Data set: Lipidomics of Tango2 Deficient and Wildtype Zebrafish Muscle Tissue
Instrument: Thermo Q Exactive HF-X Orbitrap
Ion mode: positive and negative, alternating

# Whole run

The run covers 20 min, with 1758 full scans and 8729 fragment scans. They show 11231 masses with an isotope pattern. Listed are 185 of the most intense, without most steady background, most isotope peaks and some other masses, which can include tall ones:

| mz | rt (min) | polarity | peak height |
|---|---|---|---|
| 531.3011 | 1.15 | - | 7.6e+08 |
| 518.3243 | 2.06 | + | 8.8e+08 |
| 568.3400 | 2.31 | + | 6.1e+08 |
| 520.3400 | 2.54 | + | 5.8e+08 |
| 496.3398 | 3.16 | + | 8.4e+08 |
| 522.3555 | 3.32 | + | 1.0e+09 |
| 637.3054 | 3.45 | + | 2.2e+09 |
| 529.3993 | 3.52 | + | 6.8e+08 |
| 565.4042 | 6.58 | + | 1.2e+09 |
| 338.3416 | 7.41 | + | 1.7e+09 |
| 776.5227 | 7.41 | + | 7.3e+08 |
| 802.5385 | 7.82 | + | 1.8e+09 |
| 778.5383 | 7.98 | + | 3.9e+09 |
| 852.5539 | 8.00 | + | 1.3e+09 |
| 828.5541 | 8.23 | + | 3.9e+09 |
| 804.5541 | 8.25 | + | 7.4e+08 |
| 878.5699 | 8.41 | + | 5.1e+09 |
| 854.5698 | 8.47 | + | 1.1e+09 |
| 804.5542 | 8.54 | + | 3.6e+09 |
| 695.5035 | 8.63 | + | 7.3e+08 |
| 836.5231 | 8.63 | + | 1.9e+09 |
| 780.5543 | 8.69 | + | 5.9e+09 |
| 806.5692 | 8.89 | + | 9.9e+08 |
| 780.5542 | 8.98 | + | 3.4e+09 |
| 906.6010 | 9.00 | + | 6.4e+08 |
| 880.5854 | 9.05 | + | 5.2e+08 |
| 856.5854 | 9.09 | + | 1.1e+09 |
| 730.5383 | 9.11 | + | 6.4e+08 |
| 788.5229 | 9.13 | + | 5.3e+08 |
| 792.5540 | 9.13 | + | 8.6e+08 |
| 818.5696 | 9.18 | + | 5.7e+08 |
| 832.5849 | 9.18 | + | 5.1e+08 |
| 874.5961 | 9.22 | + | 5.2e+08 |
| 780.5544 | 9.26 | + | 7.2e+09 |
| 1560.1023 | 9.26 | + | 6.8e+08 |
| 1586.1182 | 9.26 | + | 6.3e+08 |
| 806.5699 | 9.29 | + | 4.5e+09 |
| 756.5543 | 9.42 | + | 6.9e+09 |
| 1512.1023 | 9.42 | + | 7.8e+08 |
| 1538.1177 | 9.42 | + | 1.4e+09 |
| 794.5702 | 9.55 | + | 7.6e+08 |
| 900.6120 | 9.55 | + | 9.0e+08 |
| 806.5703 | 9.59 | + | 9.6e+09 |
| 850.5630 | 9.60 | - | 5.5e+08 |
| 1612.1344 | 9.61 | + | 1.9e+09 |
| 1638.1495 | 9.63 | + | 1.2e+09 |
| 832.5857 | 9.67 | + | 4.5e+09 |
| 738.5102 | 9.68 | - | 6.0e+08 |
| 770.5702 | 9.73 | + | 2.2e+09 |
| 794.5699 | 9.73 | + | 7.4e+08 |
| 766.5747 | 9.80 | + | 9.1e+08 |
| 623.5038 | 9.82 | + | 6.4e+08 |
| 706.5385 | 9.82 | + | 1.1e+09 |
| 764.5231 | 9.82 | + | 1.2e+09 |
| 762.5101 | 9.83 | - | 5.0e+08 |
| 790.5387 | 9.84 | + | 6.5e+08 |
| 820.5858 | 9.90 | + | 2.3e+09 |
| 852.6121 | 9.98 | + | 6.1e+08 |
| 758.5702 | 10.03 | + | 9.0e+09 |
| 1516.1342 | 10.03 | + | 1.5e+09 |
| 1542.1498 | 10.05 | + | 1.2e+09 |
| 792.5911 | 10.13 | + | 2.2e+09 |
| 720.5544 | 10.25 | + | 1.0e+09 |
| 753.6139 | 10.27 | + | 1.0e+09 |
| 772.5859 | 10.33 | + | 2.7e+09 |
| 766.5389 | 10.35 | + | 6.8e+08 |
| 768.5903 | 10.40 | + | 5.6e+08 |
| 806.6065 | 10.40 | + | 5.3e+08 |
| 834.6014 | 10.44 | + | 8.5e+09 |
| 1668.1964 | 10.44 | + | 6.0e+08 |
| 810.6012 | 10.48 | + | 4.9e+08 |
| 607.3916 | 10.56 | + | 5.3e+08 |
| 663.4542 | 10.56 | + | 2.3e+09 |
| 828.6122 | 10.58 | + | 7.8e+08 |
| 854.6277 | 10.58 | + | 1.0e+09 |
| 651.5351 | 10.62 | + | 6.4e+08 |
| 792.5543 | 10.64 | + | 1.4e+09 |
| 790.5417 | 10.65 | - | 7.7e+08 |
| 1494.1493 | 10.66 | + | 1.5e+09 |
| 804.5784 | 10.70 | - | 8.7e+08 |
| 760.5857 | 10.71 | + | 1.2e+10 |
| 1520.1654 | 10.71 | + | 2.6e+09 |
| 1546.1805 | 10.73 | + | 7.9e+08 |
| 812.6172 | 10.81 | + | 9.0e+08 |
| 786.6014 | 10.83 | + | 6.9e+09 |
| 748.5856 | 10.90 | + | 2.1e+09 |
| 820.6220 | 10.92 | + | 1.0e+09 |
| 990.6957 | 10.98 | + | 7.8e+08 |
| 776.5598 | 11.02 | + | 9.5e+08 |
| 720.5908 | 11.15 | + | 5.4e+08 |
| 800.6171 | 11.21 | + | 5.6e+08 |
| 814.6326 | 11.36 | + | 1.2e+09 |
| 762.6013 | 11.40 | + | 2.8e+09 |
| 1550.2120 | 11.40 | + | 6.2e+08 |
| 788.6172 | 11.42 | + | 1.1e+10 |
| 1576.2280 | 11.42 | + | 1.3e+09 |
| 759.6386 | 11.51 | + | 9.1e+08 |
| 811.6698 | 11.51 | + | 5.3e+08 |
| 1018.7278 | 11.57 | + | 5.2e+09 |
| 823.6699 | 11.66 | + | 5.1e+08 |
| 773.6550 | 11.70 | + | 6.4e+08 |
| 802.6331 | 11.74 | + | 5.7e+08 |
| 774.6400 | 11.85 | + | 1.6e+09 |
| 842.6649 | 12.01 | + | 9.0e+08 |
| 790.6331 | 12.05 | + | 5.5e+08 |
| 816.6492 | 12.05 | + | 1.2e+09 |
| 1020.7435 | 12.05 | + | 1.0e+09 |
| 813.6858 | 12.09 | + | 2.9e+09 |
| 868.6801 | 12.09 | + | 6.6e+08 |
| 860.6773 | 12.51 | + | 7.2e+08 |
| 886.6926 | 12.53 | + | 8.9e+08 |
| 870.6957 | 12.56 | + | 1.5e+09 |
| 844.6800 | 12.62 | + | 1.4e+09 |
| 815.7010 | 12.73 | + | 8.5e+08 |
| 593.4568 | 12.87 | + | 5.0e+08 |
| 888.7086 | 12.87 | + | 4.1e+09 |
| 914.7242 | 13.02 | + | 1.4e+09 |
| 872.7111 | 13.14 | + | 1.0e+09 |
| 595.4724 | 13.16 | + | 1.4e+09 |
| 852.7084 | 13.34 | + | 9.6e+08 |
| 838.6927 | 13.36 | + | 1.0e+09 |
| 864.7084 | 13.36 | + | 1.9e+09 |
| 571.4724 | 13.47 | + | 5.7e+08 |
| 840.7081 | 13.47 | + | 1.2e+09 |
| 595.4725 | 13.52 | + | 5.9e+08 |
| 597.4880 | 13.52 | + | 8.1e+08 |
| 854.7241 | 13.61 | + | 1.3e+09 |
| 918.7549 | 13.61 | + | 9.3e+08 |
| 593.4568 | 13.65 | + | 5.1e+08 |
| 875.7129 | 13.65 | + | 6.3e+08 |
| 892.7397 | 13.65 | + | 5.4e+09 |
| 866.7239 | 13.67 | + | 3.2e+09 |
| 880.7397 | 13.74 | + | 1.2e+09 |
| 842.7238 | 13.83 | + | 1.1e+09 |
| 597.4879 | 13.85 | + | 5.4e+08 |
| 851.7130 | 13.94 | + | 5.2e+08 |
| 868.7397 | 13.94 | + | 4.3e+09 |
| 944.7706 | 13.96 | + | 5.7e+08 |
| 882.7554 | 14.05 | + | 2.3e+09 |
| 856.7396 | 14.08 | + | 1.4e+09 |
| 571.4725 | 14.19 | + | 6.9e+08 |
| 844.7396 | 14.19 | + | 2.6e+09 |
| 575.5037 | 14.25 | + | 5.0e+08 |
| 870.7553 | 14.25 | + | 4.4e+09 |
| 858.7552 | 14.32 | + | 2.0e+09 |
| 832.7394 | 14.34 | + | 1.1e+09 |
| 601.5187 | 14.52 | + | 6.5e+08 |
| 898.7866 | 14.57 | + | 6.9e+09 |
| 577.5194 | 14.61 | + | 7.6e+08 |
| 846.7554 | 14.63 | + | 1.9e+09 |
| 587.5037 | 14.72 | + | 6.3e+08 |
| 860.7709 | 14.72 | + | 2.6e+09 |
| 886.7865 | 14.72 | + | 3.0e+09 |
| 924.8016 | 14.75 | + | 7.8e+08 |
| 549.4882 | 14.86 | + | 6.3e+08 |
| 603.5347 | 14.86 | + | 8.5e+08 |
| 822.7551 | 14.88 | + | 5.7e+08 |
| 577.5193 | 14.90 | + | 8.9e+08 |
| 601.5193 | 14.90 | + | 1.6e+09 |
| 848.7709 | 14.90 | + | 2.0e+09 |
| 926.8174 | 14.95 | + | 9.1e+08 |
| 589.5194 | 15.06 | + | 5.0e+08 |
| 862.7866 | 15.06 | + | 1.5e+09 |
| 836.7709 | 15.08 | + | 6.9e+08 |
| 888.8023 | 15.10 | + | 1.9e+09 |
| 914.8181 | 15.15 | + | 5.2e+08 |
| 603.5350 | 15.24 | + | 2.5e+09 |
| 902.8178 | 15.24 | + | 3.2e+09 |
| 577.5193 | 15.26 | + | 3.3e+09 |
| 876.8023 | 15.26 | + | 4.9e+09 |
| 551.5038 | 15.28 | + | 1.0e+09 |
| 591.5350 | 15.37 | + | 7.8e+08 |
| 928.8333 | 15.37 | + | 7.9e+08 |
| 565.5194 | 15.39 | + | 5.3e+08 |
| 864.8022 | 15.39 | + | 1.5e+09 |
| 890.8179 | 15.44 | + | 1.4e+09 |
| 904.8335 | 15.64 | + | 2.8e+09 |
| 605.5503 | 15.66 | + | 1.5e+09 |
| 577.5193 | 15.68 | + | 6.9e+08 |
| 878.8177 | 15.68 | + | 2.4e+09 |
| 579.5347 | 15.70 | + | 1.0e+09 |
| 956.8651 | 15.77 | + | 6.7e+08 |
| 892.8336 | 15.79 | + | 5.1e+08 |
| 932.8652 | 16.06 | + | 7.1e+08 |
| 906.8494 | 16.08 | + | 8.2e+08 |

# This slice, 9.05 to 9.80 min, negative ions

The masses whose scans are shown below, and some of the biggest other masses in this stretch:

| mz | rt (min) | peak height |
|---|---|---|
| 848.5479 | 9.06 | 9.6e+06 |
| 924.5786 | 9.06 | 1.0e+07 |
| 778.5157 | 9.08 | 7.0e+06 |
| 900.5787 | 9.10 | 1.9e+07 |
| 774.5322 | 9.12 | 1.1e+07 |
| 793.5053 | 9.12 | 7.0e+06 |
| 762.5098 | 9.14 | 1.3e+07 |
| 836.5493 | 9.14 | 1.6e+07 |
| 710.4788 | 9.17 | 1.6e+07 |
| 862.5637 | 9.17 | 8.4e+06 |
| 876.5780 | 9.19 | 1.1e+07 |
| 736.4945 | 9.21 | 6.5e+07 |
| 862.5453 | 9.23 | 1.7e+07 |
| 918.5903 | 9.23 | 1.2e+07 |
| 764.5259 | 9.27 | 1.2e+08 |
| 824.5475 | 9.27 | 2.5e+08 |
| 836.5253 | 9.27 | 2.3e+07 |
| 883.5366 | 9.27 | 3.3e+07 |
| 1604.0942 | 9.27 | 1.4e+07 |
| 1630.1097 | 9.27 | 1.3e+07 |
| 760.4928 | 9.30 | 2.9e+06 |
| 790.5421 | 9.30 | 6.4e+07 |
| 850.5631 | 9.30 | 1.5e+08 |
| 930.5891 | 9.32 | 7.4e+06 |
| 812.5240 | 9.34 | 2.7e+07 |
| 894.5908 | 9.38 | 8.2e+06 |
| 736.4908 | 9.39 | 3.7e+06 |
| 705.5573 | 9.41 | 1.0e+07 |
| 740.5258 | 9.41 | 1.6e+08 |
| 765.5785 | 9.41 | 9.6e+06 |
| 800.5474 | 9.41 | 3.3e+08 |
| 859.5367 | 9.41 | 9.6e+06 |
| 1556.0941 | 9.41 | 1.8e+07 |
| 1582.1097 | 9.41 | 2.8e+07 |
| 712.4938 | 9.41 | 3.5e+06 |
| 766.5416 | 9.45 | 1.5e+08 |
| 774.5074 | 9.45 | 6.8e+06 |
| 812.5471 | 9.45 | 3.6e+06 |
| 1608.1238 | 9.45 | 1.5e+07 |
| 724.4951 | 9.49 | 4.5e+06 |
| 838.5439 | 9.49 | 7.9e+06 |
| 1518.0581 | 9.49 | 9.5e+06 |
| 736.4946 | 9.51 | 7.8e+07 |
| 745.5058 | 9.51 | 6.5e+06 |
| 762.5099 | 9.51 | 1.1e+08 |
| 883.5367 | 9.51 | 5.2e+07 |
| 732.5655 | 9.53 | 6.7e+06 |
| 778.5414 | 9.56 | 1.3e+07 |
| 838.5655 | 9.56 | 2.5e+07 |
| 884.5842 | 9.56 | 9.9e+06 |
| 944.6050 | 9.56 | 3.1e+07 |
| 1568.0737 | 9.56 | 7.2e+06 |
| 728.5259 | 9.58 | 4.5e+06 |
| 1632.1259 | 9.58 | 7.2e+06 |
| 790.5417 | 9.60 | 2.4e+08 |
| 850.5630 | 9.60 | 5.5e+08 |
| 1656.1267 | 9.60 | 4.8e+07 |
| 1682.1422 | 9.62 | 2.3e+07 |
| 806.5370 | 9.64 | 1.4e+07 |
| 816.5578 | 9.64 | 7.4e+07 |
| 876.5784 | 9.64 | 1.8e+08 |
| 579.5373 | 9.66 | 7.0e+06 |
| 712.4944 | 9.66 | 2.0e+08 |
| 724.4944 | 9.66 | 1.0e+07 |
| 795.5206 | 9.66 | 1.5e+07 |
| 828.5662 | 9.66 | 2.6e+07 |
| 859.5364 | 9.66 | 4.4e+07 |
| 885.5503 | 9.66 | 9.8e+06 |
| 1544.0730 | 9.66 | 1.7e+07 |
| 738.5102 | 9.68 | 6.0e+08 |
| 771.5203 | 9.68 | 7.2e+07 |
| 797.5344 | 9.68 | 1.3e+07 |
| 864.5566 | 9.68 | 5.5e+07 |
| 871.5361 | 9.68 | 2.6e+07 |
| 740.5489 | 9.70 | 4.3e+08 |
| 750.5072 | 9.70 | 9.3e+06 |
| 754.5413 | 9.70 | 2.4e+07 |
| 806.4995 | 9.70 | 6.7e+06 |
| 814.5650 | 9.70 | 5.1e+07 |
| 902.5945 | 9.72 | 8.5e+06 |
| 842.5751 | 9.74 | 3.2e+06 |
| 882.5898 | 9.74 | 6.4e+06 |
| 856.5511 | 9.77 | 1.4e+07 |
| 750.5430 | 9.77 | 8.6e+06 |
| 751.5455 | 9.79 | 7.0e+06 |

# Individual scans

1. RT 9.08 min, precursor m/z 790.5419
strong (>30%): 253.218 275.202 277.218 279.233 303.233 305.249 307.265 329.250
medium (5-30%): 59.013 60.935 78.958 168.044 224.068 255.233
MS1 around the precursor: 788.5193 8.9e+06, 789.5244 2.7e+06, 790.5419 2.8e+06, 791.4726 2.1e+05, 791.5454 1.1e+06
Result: Ion formula C45H77NO8P-; adduct and structure open. This ion alone may not settle the call. Estimated probability 0.93.
Assigned peaks: 168.044 C4H11NO4P-; 253.218 C16H29O2-; 255.233 C16H31O2-; 275.202 C18H27O2-; 277.218 C18H29O2-; 279.233 C18H31O2-; 303.233 C20H31O2-; 305.249 C20H33O2-; 307.265 C20H35O2-; 329.250 C22H33O2-

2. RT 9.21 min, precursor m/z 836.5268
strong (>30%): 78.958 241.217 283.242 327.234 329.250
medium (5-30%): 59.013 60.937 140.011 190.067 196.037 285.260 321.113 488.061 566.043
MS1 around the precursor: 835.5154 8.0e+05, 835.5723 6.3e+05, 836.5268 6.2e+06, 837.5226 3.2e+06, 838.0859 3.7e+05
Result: PE 22:5_22:6, C49H76NO8P, [M-H]-; phosphatidylethanolamine by its class-specific fragments.
Assigned peaks: 190.067 C14H8N-; 285.260 C21H33-; 321.113 C13H22O7P-; 327.234 C22H31O2-; 329.250 C22H33O2-

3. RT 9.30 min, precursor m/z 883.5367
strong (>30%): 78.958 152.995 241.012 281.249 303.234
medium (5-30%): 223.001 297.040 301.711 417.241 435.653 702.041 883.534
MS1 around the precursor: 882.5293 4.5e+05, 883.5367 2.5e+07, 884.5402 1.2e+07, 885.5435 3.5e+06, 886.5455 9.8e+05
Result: Fragments are those of a phosphatidylinositol. Mass fits PI 18:1_20:4, C47H81O13P, as [M-H]-.
Assigned peaks: 241.012 C6H10O8P-; 281.249 C18H33O2-; 297.040 C9H14O9P-; 303.234 C20H31O2-; 883.534 precursor

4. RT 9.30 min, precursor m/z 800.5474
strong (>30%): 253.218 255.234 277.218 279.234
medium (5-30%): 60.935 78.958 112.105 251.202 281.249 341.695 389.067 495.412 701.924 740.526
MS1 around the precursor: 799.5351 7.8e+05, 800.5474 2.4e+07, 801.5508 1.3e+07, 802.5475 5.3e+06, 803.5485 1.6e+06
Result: Fragments are those of a phosphatidylcholine. Mass fits PC 34:3, C42H78NO8P, as [M+HCOO]-. Sum composition; the individual chains are not resolved.
Assigned peaks: 251.202 C16H27O2-; 253.218 C16H29O2-; 255.234 C16H31O2-; 277.218 C18H29O2-; 279.234 C18H31O2-; 281.249 C18H33O2-; 740.526 C41H75NO8P- (C2H4O2 lost)

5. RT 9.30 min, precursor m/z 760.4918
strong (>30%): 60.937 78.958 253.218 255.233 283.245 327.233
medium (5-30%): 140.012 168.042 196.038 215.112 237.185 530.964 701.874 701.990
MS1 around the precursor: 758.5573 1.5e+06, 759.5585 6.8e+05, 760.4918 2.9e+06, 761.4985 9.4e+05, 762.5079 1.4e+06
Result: The fragments point to phosphatidylethanolamine: PE 16:1_22:6, C43H72NO8P, [M-H]-.
Assigned peaks: 140.012 C2H7NO4P-; 253.218 C16H29O2-; 283.245 C21H31-; 327.233 C15H36O5P-

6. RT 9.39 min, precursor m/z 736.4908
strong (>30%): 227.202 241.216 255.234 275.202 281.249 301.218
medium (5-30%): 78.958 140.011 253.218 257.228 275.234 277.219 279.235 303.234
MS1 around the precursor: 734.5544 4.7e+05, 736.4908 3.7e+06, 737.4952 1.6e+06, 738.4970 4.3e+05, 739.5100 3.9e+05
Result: phosphatidylethanolamine; PE 36:5; C41H72NO8P; [M-H]-.
Assigned peaks: 140.011 C6H4O4-•; 227.202 C14H27O2-; 253.218 C16H29O2-; 255.234 C16H31O2-; 257.228 C19H29-; 275.202 C18H27O2-; 277.219 C18H29O2-; 279.235 C18H31O2-; 281.249 C18H33O2-; 301.218 C20H29O2-; 303.234 C20H31O2-

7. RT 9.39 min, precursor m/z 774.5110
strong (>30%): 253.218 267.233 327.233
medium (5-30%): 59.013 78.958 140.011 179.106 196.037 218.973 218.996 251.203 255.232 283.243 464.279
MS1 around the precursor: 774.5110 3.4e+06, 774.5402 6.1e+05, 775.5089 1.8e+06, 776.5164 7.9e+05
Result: [M-H]- of PE 17:1_22:6, C44H74NO8P (rule-based lipid annotation). Double-bond positions are not determined.
Assigned peaks: 251.203 C16H27O2-; 253.218 C16H29O2-; 267.233 C17H31O2-; 283.243 C21H31-; 464.279 C22H43NO7P-

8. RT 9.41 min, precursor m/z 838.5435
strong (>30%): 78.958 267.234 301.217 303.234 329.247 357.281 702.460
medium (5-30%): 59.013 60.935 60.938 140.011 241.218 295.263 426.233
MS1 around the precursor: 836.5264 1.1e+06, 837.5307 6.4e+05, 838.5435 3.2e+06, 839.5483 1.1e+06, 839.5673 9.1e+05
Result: PE 20:5_24:5, C49H78NO8P, [M-H]-; phosphatidylethanolamine by its class-specific fragments.
Assigned peaks: 241.218 C15H29O2-; 267.234 C17H31O2-; 301.217 C20H29O2-; 303.234 C20H31O2-; 357.281 C24H37O2-

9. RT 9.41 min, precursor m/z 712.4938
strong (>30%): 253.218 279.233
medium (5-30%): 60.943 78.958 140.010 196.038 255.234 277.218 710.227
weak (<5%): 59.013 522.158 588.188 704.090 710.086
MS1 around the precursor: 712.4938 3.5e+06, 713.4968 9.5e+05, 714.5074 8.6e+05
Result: PE 16:1_18:2, C39H72NO8P, [M-H]-; phosphatidylethanolamine by its class-specific fragments. Chain lengths come from the fragments; sn-positions and double-bond positions are open.
Assigned peaks: 196.038 C5H11NO5P-; 253.218 C16H29O2-; 255.234 C16H31O2-; 277.218 C18H29O2-; 279.233 C18H31O2-

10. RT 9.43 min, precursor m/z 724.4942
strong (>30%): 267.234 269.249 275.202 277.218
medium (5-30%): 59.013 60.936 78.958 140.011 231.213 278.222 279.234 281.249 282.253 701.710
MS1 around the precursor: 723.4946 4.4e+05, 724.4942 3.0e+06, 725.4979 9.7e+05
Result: C40H71NO8P-; most likely C40H72NO8P as [M-H]-. No structure assigned. Estimated probability 0.94.
Assigned peaks: 231.213 C17H27-; 267.234 C17H31O2-; 269.249 C17H33O2-; 275.202 C18H27O2-; 277.218 C18H29O2-; 279.234 C18H31O2-; 281.249 C18H33O2-

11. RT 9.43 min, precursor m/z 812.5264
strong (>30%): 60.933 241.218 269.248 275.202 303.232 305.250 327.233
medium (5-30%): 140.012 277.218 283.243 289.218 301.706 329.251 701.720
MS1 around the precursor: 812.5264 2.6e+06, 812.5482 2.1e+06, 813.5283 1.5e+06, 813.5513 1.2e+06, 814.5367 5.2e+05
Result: Lipid: PE 42:9 (C47H76NO8P, [M-H]-).
Assigned peaks: 140.012 C2H7NO4P-; 241.218 C15H29O2-; 277.218 C18H29O2-; 283.243 C21H31-; 289.218 C19H29O2-; 305.250 C20H33O2-; 327.233 C15H36O5P-; 329.251 C22H33O2-

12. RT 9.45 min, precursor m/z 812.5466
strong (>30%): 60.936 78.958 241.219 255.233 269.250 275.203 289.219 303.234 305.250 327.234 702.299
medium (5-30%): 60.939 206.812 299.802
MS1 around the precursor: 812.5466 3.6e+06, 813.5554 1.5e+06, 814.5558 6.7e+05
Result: Ion formula C44H79NO10P-; adduct and structure open. Estimated probability 0.98. Likely class: Glycerophospholipids. This ion alone may not settle the call.
Assigned peaks: 241.219 C15H29O2-; 269.250 C17H33O2-; 275.203 C18H27O2-; 289.219 C19H29O2-; 303.234 C20H31O2-; 305.250 C20H33O2-; 327.234 C22H31O2-

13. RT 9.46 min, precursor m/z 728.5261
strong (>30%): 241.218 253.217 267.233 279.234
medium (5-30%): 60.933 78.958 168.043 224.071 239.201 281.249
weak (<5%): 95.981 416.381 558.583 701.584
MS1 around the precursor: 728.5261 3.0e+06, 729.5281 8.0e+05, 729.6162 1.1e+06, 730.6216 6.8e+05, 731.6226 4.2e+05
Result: C40H75NO8P-; most likely C40H76NO8P as [M-H]-. No structure assigned. Estimated probability 0.99. Likely class: Glycerophospholipids.
Assigned peaks: 168.043 C4H11NO4P-; 241.218 C15H29O2-; 253.217 C16H29O2-; 267.233 C17H31O2-; 279.234 C18H31O2-

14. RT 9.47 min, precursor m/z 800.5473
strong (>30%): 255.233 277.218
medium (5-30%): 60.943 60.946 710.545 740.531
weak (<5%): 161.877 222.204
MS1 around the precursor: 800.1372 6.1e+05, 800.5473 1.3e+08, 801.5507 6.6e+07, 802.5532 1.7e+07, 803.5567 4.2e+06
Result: [M+HCOO]- of PC 16:0_18:3, C42H78NO8P (rule-based lipid annotation).
Assigned peaks: 255.233 C16H31O2-; 277.218 C18H29O2-

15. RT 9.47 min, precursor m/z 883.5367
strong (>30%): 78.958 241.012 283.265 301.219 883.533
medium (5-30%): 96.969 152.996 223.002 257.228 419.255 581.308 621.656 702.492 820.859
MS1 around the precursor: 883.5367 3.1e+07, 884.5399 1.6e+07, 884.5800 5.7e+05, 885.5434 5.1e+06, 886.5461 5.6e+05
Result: Level 3: PI 18:0_20:5 | C47H81O13P | [M-H]-.
Assigned peaks: 96.969 H2O4P-; 152.996 C3H6O5P-; 223.002 C6H8O7P-; 257.228 C19H29-; 283.265 C18H35O2-; 301.219 C20H29O2-; 883.533 precursor

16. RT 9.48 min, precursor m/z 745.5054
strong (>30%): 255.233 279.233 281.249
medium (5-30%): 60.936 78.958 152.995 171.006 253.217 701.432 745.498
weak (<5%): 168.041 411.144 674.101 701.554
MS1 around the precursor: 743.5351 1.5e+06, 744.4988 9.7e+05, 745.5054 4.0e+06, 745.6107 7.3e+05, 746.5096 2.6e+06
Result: Lipid: PG 16:0_18:2 (C40H75O10P, [M-H]-).
Assigned peaks: 255.233 C16H31O2-; 279.233 C18H31O2-; 281.249 C18H33O2-; 745.498 precursor

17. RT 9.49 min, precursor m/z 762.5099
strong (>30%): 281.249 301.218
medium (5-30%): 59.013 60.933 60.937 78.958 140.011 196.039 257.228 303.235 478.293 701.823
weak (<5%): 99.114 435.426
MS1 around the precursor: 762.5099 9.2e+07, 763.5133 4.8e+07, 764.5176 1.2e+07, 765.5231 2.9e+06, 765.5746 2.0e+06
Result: [M-H]- of PE 18:1_20:5, C43H74NO8P (rule-based lipid annotation).
Assigned peaks: 140.011 C2H7NO4P-; 196.039 C5H11NO5P-; 257.228 C19H29-; 281.249 C18H33O2-; 301.218 C20H29O2-; 303.235 C20H31O2-

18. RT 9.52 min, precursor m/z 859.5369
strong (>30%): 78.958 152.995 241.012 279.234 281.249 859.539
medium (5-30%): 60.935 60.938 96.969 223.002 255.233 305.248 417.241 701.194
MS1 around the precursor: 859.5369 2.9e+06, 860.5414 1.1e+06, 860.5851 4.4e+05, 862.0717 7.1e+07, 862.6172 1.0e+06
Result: PI 18:1_18:2, C45H81O13P, [M-H]-; phosphatidylinositol by its class-specific fragments.
Assigned peaks: 223.002 C6H8O7P-; 241.012 C6H10O8P-; 279.234 C18H31O2-; 281.249 C18H33O2-; 417.241 C21H38O6P-; 859.539 precursor

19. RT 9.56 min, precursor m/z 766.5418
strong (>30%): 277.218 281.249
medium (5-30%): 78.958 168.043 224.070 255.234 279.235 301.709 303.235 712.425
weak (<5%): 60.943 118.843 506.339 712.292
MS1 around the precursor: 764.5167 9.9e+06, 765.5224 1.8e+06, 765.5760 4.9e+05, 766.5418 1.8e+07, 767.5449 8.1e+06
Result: C43H77NO8P-; most likely C43H78NO8P as [M-H]-. No structure assigned. Estimated probability 0.96. Likely class: Glycerophospholipids.
Assigned peaks: 168.043 C4H11NO4P-; 224.070 C7H15NO5P-; 255.234 C16H31O2-; 277.218 C18H29O2-; 279.235 C18H31O2-; 281.249 C18H33O2-; 303.235 C20H31O2-
Ranked candidates for C43H78NO8P [M-H]-: 18% CCC=CCC=CCC=CCCCCCCCC(=O)OCC(COP(=O)(O)OCCN(C)C)OC(=O)CCCCCCCCCC=CCCCCCC; 82% none of these

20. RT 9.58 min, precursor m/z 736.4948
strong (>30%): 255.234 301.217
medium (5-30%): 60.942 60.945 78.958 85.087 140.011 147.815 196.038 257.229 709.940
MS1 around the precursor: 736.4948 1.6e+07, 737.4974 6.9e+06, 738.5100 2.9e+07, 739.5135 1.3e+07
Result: Level 3: PE 16:0_20:5 | C41H72NO8P | [M-H]-.
Assigned peaks: 140.011 C2H7NO4P-; 196.038 C5H11NO5P-; 255.234 C16H31O2-; 257.229 C19H29-

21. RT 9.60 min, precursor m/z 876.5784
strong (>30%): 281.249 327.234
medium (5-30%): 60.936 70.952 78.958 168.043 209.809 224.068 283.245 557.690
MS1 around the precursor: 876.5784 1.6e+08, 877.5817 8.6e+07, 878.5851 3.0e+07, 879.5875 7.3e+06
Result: C49H83NO10P-; most likely C48H82NO8P as [M+HCOO]-. No structure assigned. Estimated probability 0.94. Likely class: Glycerophospholipids.
Assigned peaks: 168.043 C4H11NO4P-; 281.249 C18H33O2-; 283.245 C21H31-; 327.234 C22H31O2-

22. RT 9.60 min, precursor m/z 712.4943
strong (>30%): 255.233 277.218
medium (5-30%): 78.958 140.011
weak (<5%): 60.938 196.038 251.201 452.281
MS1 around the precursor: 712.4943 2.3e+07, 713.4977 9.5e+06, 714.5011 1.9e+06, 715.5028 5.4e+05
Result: Fragments are those of a phosphatidylethanolamine. Mass fits PE 16:0_18:3, C39H72NO8P, as [M-H]-.
Assigned peaks: 255.233 C16H31O2-; 277.218 C18H29O2-

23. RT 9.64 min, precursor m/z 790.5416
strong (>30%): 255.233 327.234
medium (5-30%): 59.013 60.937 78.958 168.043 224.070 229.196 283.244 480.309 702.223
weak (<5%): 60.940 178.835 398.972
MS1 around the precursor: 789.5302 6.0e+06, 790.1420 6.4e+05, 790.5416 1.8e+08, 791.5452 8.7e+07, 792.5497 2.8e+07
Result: C45H77NO8P-; most likely C45H78NO8P as [M-H]-. No structure assigned. Estimated probability 0.97. Likely class: Glycerophospholipids.
Assigned peaks: 224.070 C7H15NO5P-; 255.233 C16H31O2-; 283.244 C21H31-; 327.234 C22H31O2-
Ranked candidates for C45H78NO8P [M-H]-: 22% PE-NMe2(16:0/22:6(4Z,7Z,10Z,13Z,16Z,19Z)), CCC=CCC=CCC=CCC=CCC=CCC=CCCC(=O)OC(COC(=O)CCCCCCCCCCCCCCC)COP(=O)(O)OCCN(C)C; 17% PE-NMe2(22:6(4Z,7Z,10Z,13Z,16Z,19Z)/16:0), CCC=CCC=CCC=CCC=CCC=CCC=CCCC(=O)OCC(COP(=O)(O)OCCN(C)C)OC(=O)CCCCCCCCCCCCCCC; 61% none of these

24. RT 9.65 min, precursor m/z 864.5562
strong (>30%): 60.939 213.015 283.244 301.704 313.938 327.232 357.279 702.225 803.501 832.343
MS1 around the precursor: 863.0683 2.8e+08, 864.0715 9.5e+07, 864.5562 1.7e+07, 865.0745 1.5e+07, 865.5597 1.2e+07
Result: Ion formula probably C51H79NO8P-. The spectrum may be mixed.

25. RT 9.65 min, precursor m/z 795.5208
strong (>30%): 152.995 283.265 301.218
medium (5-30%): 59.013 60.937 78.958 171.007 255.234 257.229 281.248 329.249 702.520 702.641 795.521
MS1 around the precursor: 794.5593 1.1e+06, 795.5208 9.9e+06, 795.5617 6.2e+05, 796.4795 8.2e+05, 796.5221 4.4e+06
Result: Fragments are those of a phosphatidylglycerol (or its isomer BMP). Mass fits PG 18:0_20:5, C44H77O10P, as [M-H]-. Double-bond positions are not determined.
Assigned peaks: 171.007 C3H8O6P-; 255.234 C16H31O2-; 257.229 C19H29-; 283.265 C18H35O2-; 301.218 C20H29O2-; 329.249 C22H33O2-; 795.521 precursor

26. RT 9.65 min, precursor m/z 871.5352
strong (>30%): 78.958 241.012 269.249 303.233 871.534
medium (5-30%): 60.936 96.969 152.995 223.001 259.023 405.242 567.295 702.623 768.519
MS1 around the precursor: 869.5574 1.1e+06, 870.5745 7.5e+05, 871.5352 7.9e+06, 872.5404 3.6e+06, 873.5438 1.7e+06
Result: PI 17:0_20:4, C46H81O13P, [M-H]-; phosphatidylinositol by its class-specific fragments.
Assigned peaks: 259.023 C6H12O9P-; 269.249 C17H33O2-; 303.233 C20H31O2-; 405.242 C20H38O6P-; 567.295 C26H48O11P-; 871.534 precursor

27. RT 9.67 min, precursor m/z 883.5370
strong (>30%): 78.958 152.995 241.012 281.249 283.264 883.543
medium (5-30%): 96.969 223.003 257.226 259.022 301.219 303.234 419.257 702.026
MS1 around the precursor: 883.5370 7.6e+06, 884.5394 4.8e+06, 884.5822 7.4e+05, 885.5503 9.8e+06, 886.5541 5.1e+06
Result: phosphatidylinositol; PI 38:5; C47H81O13P; [M-H]-.
Assigned peaks: 223.003 C6H8O7P-; 241.012 C6H10O8P-; 281.249 C18H33O2-; 283.264 C18H35O2-; 301.219 C20H29O2-; 303.234 C20H31O2-; 419.257 C21H40O6P-; 883.543 precursor

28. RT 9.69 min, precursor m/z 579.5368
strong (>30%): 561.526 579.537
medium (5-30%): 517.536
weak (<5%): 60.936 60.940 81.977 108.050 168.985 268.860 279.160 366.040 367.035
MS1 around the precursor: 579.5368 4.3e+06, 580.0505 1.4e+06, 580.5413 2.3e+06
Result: C37H71O4-; most likely C37H72O4 as [M-H]-. No structure assigned. Estimated probability 0.86. Likely class: Fatty Acyls.
Assigned peaks: 517.536 C36H69O- (CH2O3 lost); 561.526 C37H69O3- (H2O lost); 579.537 precursor

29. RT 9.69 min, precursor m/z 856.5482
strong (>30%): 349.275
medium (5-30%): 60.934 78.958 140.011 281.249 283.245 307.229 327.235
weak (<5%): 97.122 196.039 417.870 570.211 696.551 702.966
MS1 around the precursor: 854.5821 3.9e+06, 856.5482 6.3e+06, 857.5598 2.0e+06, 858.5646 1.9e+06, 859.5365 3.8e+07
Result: Ion formula probably C49H79NO9P-. Estimated probability 0.66.
Assigned peaks: 196.039 C5H11NO5P-; 281.249 C18H33O2-; 283.245 C21H31-; 307.229 C19H31O3-; 327.235 C22H31O2-; 349.275 C22H37O3-
Ranked candidates for C49H80NO9P [M-H]-: 9% CCC=CCC=CCC=CCC=CCC=CCC=CCCC(=O)OCC(COP(=O)(O)OCCN)OC(=O)CCCCCCCCCCc1oc(CCCCC)c(C)c1C (in silico); 6% CCC=CCC=CCC=CCC=CCC=CCC=CCCC(=O)OC(COC(=O)CCCCCCCCCCc1oc(CCCCC)c(C)c1C)COP(=O)(O)OCCN (in silico); 85% none of these

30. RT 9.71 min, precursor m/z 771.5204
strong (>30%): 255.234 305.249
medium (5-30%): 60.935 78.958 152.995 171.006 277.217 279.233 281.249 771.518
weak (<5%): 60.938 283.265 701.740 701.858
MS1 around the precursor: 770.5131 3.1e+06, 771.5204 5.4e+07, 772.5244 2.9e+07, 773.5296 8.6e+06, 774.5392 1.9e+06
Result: phosphatidylglycerol (or its isomer BMP); PG 16:0_20:3; C42H77O10P; [M-H]-.
Assigned peaks: 171.006 C3H8O6P-; 255.234 C16H31O2-; 279.233 C18H31O2-; 281.249 C18H33O2-; 305.249 C20H33O2-; 771.518 precursor

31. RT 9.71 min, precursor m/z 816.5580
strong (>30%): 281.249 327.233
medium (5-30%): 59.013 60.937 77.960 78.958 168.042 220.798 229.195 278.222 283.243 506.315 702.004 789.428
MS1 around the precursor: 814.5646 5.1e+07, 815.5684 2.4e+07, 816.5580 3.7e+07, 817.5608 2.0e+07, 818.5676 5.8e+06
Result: Ion formula C47H79NO8P-; adduct and structure open.

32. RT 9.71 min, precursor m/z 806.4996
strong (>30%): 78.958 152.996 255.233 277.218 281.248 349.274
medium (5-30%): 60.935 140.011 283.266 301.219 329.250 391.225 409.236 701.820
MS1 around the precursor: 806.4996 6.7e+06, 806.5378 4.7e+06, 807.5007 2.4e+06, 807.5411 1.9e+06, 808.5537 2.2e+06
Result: Likely the lipid PE 36:4 (C41H74NO8P, [M-H+HCOONa]-). This ion alone may not settle the call. Estimated probability 0.86.
Assigned peaks: 255.233 C16H31O2-; 277.218 C18H29O2-; 281.248 C16H34NaO2-; 283.266 C18H35O2-; 301.219 C20H29O2-; 329.250 C22H33O2-; 349.274 C20H38NaO3-; 391.225 C17H37NaO6P-

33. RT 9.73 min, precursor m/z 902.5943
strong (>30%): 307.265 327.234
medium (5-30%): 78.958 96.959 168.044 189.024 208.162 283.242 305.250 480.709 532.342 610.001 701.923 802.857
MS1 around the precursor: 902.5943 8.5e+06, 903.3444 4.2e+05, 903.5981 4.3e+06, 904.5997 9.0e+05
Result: A weak lead: PC 42:8, C50H84NO8P, [M+HCOO]-. A better scan would help confirm this. Estimated probability 0.66.
Assigned peaks: 168.044 C4H11NO4P-; 305.250 C20H33O2-; 307.265 C20H35O2-; 327.234 C22H31O2-; 532.342 C27H51NO7P-

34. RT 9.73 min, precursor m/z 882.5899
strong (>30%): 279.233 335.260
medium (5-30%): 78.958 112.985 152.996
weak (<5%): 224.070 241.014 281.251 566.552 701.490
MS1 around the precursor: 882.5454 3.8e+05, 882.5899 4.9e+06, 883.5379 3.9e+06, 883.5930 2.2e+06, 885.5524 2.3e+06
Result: Ion formula probably C48H85NO11P-. This ion alone may not settle the call. Estimated probability 0.72.
Assigned peaks: 152.996 C3H6O5P-; 224.070 C7H15NO5P-; 279.233 C18H31O2-; 335.260 C21H35O3-

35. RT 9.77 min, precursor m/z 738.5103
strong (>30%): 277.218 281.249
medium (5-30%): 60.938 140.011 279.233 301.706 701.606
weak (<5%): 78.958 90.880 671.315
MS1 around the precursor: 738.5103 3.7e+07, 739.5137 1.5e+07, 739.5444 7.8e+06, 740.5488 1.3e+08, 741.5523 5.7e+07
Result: Elutes with scan 32, and together they fit one molecule, C41H74NO8P, as [M-H+HCOONa]- there and [M-H]- here. [M-H]- of PE 18:1_18:3, C41H74NO8P (rule-based lipid annotation).
Assigned peaks: 277.218 C18H29O2-; 279.233 C18H31O2-; 281.249 C18H33O2-

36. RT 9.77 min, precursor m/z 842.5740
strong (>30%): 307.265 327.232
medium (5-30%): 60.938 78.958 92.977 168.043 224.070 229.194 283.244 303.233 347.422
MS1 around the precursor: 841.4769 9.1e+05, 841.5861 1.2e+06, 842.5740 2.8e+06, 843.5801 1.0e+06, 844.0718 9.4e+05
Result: Ion formula probably C49H81NO8P-. This ion alone may not settle the call. Estimated probability 0.83.
Assigned peaks: 168.043 C4H11NO4P-; 224.070 C7H15NO5P-; 283.244 C21H31-; 303.233 C20H31O2-; 307.265 C20H35O2-; 327.232 C15H36O5P-

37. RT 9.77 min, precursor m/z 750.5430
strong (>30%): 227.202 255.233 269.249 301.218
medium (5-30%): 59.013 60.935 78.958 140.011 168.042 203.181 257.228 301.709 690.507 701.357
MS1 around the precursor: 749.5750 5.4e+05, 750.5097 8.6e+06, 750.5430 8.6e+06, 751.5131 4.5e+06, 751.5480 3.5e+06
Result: Ranked ion formulas (unconfirmed): C45H72N3O6-, score 0.44. Low-mass fragments fit 168.042 C6H6N3O3-.

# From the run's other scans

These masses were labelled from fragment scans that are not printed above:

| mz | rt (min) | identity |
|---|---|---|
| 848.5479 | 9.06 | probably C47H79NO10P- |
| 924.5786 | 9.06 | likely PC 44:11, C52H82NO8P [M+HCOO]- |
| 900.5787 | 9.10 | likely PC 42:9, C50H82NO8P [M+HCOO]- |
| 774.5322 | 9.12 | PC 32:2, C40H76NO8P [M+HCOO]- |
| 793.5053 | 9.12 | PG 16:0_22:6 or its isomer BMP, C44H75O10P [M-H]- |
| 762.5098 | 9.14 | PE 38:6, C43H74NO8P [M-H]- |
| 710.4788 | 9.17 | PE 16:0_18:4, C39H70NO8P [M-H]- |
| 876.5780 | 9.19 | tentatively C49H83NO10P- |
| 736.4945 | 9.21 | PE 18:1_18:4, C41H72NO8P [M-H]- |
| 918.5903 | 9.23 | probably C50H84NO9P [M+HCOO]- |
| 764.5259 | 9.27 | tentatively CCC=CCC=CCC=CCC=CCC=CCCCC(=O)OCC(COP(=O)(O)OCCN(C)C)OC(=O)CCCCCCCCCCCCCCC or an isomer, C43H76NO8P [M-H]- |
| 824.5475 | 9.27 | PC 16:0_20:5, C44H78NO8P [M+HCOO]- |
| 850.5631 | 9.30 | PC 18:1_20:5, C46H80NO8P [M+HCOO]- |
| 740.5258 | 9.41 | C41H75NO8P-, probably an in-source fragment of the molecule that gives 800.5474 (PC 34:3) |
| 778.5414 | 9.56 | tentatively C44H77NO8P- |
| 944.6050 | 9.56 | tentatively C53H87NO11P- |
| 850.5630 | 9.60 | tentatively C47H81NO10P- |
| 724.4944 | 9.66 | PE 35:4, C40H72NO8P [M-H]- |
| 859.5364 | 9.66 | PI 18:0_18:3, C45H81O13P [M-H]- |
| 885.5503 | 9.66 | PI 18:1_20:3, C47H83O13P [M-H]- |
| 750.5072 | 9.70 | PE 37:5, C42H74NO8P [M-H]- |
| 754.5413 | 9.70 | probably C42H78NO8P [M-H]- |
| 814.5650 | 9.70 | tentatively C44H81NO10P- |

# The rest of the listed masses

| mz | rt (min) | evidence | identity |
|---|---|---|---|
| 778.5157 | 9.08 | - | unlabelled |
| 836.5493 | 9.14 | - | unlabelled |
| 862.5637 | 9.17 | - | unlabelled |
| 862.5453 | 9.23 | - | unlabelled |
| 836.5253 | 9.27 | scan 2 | PE 22:5_22:6, C49H76NO8P [M-H]- |
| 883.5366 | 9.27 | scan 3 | PI 18:1_20:4, C47H81O13P [M-H]- |
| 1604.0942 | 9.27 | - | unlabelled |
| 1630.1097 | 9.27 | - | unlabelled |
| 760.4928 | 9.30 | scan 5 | PE 16:1_22:6, C43H72NO8P [M-H]- |
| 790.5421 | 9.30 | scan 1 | probably C45H77NO8P- |
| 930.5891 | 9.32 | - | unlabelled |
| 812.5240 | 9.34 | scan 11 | PE 42:9, C47H76NO8P [M-H]- |
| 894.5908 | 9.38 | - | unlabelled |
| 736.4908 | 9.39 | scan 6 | PE 36:5, C41H72NO8P [M-H]- |
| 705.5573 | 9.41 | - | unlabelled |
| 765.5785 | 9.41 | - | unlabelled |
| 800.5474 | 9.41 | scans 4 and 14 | PC 34:3, C42H78NO8P [M+HCOO]- |
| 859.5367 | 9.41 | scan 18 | PI 18:1_18:2, C45H81O13P [M-H]- |
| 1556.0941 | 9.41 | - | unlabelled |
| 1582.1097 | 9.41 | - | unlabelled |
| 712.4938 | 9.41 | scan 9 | PE 16:1_18:2, C39H72NO8P [M-H]- |
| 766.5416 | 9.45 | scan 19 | probably C43H78NO8P [M-H]- |
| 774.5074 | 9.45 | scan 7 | PE 17:1_22:6, C44H74NO8P [M-H]- |
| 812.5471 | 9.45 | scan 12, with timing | probably [M+HCOO]- of the molecule that gives 766.5416 (C43H78NO8P) |
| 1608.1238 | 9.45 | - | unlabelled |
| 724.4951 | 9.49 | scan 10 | probably C40H72NO8P [M-H]- |
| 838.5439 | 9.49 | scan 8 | PE 20:5_24:5, C49H78NO8P [M-H]- |
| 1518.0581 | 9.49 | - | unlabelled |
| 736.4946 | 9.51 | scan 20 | PE 16:0_20:5, C41H72NO8P [M-H]- |
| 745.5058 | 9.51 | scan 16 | PG 16:0_18:2 or its isomer BMP, C40H75O10P [M-H]- |
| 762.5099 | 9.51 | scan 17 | PE 18:1_20:5, C43H74NO8P [M-H]- |
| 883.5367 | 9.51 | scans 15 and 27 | PI 18:0_20:5, C47H81O13P [M-H]- |
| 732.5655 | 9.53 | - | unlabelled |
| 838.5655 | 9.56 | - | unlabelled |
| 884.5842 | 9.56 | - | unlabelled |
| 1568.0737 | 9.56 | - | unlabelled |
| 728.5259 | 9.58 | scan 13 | probably C40H76NO8P [M-H]- |
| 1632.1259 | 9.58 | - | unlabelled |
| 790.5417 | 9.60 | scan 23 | probably C45H78NO8P [M-H]- |
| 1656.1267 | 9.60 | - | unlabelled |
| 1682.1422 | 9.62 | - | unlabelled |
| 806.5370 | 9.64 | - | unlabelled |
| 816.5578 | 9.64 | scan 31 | probably C47H79NO8P- |
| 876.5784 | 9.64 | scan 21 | probably C48H82NO8P [M+HCOO]- |
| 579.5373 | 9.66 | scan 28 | probably C37H72O4 [M-H]- |
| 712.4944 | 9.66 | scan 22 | PE 16:0_18:3, C39H72NO8P [M-H]- |
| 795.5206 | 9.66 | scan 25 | PG 18:0_20:5 or its isomer BMP, C44H77O10P [M-H]- |
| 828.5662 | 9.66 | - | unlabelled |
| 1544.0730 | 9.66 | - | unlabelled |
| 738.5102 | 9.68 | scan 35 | PE 18:1_18:3, C41H74NO8P [M-H]- |
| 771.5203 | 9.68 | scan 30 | PG 16:0_20:3 or its isomer BMP, C42H77O10P [M-H]- |
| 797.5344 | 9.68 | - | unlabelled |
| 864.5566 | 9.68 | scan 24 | tentatively C51H79NO8P- (the spectrum may be mixed) |
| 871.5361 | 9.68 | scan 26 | PI 17:0_20:4, C46H81O13P [M-H]- |
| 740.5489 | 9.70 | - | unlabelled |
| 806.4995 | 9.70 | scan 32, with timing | probably [M-H+HCOONa]- of the molecule that gives 738.5102 (PE 18:1_18:3) |
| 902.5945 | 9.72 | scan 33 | tentatively PC 42:8, C50H84NO8P [M+HCOO]- |
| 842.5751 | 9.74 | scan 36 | tentatively C49H81NO8P- |
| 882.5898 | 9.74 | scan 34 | tentatively C48H85NO11P- |
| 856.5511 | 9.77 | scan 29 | tentatively C49H79NO9P- |
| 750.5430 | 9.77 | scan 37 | unlabelled |
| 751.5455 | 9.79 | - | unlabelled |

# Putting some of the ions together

- At 9.41 min, 2 masses probably come from one molecule, PC 34:3 (C42H78NO8P): 800.5474 [M+HCOO]- and 740.5258 fragment.
- At 9.45 min, 2 masses probably come from one molecule, C43H78NO8P: 766.5416 [M-H]- and 812.5471 [M+HCOO]-.
- At 9.68 min, 2 masses probably come from one molecule, PE 18:1_18:3 (C41H74NO8P): 738.5102 [M-H]- and 806.4995 [M-H+HCOONa]-.